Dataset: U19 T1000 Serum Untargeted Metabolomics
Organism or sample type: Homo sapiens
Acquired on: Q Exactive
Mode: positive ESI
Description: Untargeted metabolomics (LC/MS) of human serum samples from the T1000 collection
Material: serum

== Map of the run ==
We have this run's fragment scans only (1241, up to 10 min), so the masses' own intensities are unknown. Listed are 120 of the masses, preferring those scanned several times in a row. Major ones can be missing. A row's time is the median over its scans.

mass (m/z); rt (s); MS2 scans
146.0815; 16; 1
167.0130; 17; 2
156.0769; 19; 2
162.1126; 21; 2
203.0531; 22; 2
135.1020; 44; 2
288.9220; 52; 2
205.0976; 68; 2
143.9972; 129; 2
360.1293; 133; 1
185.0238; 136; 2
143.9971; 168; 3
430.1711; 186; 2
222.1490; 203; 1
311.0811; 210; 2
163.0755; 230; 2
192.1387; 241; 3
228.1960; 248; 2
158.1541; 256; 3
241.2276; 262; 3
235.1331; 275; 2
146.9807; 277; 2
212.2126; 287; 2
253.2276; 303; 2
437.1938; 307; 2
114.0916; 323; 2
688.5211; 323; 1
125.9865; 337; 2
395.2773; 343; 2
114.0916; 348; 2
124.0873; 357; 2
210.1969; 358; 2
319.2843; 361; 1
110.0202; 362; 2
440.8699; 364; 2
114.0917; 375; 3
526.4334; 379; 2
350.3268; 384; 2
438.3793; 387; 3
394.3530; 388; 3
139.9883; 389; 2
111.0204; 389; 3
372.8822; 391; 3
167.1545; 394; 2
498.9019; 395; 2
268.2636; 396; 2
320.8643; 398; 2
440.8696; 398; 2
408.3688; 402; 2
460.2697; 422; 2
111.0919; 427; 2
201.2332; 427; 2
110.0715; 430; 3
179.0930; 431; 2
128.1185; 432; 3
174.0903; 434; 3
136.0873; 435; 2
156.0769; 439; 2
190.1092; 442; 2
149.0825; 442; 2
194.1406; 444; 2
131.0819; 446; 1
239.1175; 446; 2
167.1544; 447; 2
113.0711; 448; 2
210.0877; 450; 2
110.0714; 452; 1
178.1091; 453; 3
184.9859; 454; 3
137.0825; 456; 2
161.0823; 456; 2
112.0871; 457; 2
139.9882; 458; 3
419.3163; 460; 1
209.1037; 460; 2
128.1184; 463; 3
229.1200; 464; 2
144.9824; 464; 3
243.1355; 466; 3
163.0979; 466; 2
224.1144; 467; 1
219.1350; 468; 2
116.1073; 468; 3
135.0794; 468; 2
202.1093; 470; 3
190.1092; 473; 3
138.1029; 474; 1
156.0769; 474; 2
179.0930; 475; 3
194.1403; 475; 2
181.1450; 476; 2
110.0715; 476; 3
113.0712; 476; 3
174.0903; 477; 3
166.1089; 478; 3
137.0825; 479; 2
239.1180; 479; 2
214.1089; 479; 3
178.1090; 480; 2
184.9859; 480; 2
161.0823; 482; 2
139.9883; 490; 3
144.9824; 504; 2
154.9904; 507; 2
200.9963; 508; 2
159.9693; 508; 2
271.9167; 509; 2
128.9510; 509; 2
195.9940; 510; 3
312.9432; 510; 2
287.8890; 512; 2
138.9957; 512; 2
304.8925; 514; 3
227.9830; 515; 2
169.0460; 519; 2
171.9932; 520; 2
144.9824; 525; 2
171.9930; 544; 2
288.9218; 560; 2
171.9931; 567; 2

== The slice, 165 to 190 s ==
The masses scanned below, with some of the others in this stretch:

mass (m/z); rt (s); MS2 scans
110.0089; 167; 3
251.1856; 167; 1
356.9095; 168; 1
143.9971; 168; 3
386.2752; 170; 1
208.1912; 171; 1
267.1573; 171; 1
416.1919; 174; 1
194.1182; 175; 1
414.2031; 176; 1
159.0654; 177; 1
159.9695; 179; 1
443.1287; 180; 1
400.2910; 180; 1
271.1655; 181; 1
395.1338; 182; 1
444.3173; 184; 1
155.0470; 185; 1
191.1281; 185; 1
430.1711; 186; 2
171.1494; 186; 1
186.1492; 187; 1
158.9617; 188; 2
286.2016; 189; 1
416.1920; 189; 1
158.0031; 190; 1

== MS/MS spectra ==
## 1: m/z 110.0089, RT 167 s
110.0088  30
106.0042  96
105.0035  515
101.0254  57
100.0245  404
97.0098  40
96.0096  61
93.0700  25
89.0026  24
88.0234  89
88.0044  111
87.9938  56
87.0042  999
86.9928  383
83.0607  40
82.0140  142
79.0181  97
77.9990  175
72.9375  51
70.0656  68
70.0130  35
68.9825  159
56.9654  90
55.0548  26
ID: Probably not a sample metabolite as such: magnesium adduct ion, MgC3H4NO2+.

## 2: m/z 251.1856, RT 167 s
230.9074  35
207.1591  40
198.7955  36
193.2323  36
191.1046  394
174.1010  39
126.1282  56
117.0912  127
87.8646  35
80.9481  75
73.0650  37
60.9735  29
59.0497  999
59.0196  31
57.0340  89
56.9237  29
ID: [M+H]+ of C12H26O5; best candidate, uncertain: Tetrapropylene glycol, CC(O)COC(C)COC(C)COC(C)CO. Class: Organooxygen compounds.
Fragment ions: 57.0340: C3H5O+ | 59.0497: C3H7O+ (C9H20O4 lost) | 117.0912: C6H13O2+ (C6H14O3 lost) | 207.1591: C10H23O4+ (C2H4O lost)
Structure candidates for C12H26O5 [M+H]+, most likely first: Tetrapropylene glycol, CC(O)COC(C)COC(C)COC(C)CO: 0.51 | CC(O)COC(C)COCC(C)OCC(C)O: 0.05 | 1-[2-[2-(2-hydroxypropoxy)propoxy]propoxy]propan-2-ol, CC(O)COCC(C)OCC(C)OCC(C)O: 0.05 | CC(O)COCC(C)OC(C)COCC(C)O: 0.05 | none of these: 0.34

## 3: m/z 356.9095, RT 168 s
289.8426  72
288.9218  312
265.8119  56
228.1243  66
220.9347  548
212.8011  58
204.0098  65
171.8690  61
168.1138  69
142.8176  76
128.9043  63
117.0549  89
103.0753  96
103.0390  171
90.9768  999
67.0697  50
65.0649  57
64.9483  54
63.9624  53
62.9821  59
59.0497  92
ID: Fragments with one fitting formula: 117.0549 C5H9O3+, 103.0753 C5H11O2+, 103.0390 C4H7O3+, 59.0497 C3H7O+.

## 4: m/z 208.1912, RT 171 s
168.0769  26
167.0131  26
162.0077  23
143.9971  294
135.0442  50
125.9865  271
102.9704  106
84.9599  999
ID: Best ion formula, uncertain: C10H26NO3+. The call may need more than this one scan. Much of the strong signal is not assigned to this ion.

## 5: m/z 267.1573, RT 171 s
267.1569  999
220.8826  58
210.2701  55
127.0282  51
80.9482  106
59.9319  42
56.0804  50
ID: Best ion formula, uncertain: C13H24NaO4+. Another ion of the same compound would help confirm this.

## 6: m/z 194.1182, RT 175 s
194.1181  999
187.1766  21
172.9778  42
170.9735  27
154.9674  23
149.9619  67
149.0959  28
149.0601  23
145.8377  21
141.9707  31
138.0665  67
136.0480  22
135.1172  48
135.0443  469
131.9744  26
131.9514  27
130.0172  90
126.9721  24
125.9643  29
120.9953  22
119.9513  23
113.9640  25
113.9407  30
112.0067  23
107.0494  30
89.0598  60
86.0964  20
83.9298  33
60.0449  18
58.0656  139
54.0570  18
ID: Best ion formula, uncertain: C11H16NO2+.
Fragment ions: 58.0656: C3H8N+ (C8H8O2 lost) | 86.0964: C5H12N+ (C6H4O2 lost) | 107.0494: C7H7O+ (C4H9NO lost) | 135.0443: C8H7O2+ (C3H9N lost) | 135.1172: C10H15+ (CHNO2 lost) | 149.0601: C9H9O2+ (C2H7N lost) | 149.0959: C10H13O+ (CH3NO lost) | 194.1181: precursor
Structure candidates, most likely first: (3-carboxyphenyl)methyl-trimethylazanium, C[N+](C)(C)Cc1cccc(C(=O)O)c1 as [M]+: 0.34 | (4-carboxyphenyl)methyl-trimethylazanium, C[N+](C)(C)Cc1ccc(C(=O)O)cc1 as [M]+: 0.12 | 1,3-Benzodioxolylbutanamine, CCC(N)Cc1ccc2c(c1)OCO2 as [M+H]+: 0.05 | none of these: 0.49

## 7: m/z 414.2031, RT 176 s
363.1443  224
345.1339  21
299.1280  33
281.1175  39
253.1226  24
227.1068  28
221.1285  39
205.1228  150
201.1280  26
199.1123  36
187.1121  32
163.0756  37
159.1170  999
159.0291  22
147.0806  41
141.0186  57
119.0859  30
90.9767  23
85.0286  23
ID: Best ion formula, uncertain: C22H28N3O5+.
Fragment ions: 141.0186: C6H5O4+ | 147.0806: C10H11O+ | 159.1170: C12H15+ | 205.1228: C13H17O2+

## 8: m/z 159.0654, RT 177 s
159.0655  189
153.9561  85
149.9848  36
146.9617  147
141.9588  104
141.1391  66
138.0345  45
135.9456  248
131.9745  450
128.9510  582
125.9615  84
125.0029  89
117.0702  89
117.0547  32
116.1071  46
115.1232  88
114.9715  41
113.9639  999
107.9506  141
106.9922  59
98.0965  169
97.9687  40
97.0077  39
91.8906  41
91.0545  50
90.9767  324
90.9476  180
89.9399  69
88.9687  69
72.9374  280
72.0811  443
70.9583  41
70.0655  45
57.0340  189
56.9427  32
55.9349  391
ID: Composition C7H11O4+; not identified further. This scan alone may not settle the call. Much of the strong signal is not assigned to this ion.

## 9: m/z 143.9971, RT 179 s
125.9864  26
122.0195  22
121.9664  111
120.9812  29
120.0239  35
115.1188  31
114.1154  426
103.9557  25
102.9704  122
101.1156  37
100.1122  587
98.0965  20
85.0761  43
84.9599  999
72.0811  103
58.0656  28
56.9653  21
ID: Unassigned.

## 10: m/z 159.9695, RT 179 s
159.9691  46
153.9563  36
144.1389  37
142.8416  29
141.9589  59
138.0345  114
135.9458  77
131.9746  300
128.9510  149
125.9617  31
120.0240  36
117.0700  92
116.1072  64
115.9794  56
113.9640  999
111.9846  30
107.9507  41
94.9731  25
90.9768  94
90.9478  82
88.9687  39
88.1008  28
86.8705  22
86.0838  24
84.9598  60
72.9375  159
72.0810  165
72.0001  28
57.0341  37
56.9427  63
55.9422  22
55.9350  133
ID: Likely inorganic or metal-containing ion.

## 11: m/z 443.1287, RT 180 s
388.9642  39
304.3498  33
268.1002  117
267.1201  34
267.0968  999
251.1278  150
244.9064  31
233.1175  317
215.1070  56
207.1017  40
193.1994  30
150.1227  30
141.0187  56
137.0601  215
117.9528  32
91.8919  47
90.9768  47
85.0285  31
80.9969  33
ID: Mass differences fit C6H8O6 to 267.0968. Fragments with one fitting formula: 141.0187 C6H5O4+, 137.0601 C8H9O2+.

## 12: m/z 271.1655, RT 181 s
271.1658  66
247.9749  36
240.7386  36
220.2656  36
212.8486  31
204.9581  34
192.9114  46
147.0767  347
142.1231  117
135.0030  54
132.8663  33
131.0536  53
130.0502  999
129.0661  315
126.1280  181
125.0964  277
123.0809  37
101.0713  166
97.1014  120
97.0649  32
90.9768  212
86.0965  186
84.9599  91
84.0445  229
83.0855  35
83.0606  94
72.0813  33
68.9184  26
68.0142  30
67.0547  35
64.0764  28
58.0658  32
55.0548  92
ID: Probably FA 8:1 amide of glutamine, C13H22N2O4, as [M+H]+.
Fragment ions: 55.0548: C4H7+ | 83.0606: C4H7N2+ (C9H16O4 lost) | 84.0445: C4H6NO+ (C9H17NO3 lost) | 86.0965: C5H12N+ (C8H11NO4 lost) | 97.1014: C7H13+ (C6H10N2O4 lost) | 101.0713: C4H9N2O+ (C9H14O3 lost) | 125.0964: C8H13O+ (C5H10N2O3 lost) | 126.1280: C8H16N+ (C5H7NO4 lost) | 129.0661: C5H9N2O2+ (C8H14O2 lost) | 130.0502: C5H8NO3+ (C8H15NO lost) | 142.1231: C8H16NO+ (C5H7NO3 lost) | 147.0767: C5H11N2O3+ (C8H12O lost) | 271.1658: precursor

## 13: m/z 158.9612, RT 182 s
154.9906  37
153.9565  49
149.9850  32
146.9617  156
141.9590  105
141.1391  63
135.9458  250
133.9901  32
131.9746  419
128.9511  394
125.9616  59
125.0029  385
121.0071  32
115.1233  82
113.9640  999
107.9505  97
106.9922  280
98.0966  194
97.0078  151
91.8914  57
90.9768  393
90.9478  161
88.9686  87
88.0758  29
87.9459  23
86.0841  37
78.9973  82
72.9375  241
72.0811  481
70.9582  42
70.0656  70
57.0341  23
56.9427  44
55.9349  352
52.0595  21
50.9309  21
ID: Likely inorganic or metal-containing ion.

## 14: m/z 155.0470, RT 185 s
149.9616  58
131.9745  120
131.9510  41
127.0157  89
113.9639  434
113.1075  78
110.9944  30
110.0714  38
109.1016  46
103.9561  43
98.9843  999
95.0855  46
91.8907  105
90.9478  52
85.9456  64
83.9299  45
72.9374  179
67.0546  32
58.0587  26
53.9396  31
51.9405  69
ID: Likely Diethyl hydrogen phosphate, CCOP(=O)(O)OCC (C4H11O4P, [M+H]+).
Fragment ions: 98.9843: H4O4P+ (C4H8 lost) | 127.0157: C2H8O4P+ (C2H4 lost)
Structure candidates for C4H11O4P [M+H]+, most likely first: Diethyl hydrogen phosphate, CCOP(=O)(O)OCC: 0.90 | none of these: 0.10

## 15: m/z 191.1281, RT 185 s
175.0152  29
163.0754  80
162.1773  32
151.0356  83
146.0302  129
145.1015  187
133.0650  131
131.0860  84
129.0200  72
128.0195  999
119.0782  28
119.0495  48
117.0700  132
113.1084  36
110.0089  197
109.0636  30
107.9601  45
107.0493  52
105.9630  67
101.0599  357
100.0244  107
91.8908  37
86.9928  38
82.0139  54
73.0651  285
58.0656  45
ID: C9H19O4+; most likely C9H18O4 as [M+H]+. No structure assigned. Much of the strong signal is not assigned to this ion.

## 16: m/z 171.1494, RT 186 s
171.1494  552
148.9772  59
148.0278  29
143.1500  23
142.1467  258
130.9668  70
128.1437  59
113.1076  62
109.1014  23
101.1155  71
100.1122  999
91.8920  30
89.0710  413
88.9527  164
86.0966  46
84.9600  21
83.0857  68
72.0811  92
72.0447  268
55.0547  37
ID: C9H19N2O+; most likely C9H18N2O as [M+H]+. No structure assigned.
Fragment ions: 72.0447: C3H6NO+ (C6H13N lost) | 72.0811: C4H10N+ (C5H9NO lost) | 83.0857: C6H11+ (C3H8N2O lost) | 86.0966: C5H12N+ (C4H7NO lost) | 89.0710: C3H9N2O+ (C6H10 lost) | 100.1122: C6H14N+ (C3H5NO lost) | 113.1076: C6H13N2+ (C3H6O lost) | 128.1437: C8H18N+ (HNCO lost) | 171.1494: precursor

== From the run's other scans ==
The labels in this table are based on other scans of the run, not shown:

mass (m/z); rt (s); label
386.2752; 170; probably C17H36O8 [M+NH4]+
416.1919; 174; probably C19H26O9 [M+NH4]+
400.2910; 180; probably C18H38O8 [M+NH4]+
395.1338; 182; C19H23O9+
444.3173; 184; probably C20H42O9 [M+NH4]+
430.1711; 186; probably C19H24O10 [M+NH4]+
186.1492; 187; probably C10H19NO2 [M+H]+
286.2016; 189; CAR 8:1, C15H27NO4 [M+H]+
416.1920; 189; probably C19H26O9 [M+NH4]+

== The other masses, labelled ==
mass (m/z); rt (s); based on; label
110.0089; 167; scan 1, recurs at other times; probably a magnesium adduct ion (perhaps background, or a peak's tail)
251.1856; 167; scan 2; tentatively Tetrapropylene glycol, C12H26O5 [M+H]+, usually a lab contaminant
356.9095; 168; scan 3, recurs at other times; unassigned (perhaps background, or a peak's tail)
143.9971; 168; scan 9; unassigned
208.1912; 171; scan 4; tentatively C10H26NO3+ (the spectrum may be mixed)
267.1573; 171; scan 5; tentatively C13H24NaO4+
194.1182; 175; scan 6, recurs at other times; tentatively C11H16NO2+ (perhaps background, or a peak's tail)
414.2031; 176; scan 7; tentatively C22H28N3O5+
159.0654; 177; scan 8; probably C7H11O4+ (the spectrum may be mixed)
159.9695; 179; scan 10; probably an inorganic or metal-containing ion
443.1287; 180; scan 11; unassigned
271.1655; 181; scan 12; likely FA 8:1 amide of glutamine, C13H22N2O4 [M+H]+
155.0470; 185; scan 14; likely Diethyl hydrogen phosphate, C4H11O4P [M+H]+, usually a lab contaminant
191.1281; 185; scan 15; probably C9H18O4 [M+H]+ (the spectrum may be mixed)
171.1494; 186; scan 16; probably C9H18N2O [M+H]+
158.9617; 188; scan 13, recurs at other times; probably an inorganic or metal-containing ion (perhaps background, or a peak's tail)
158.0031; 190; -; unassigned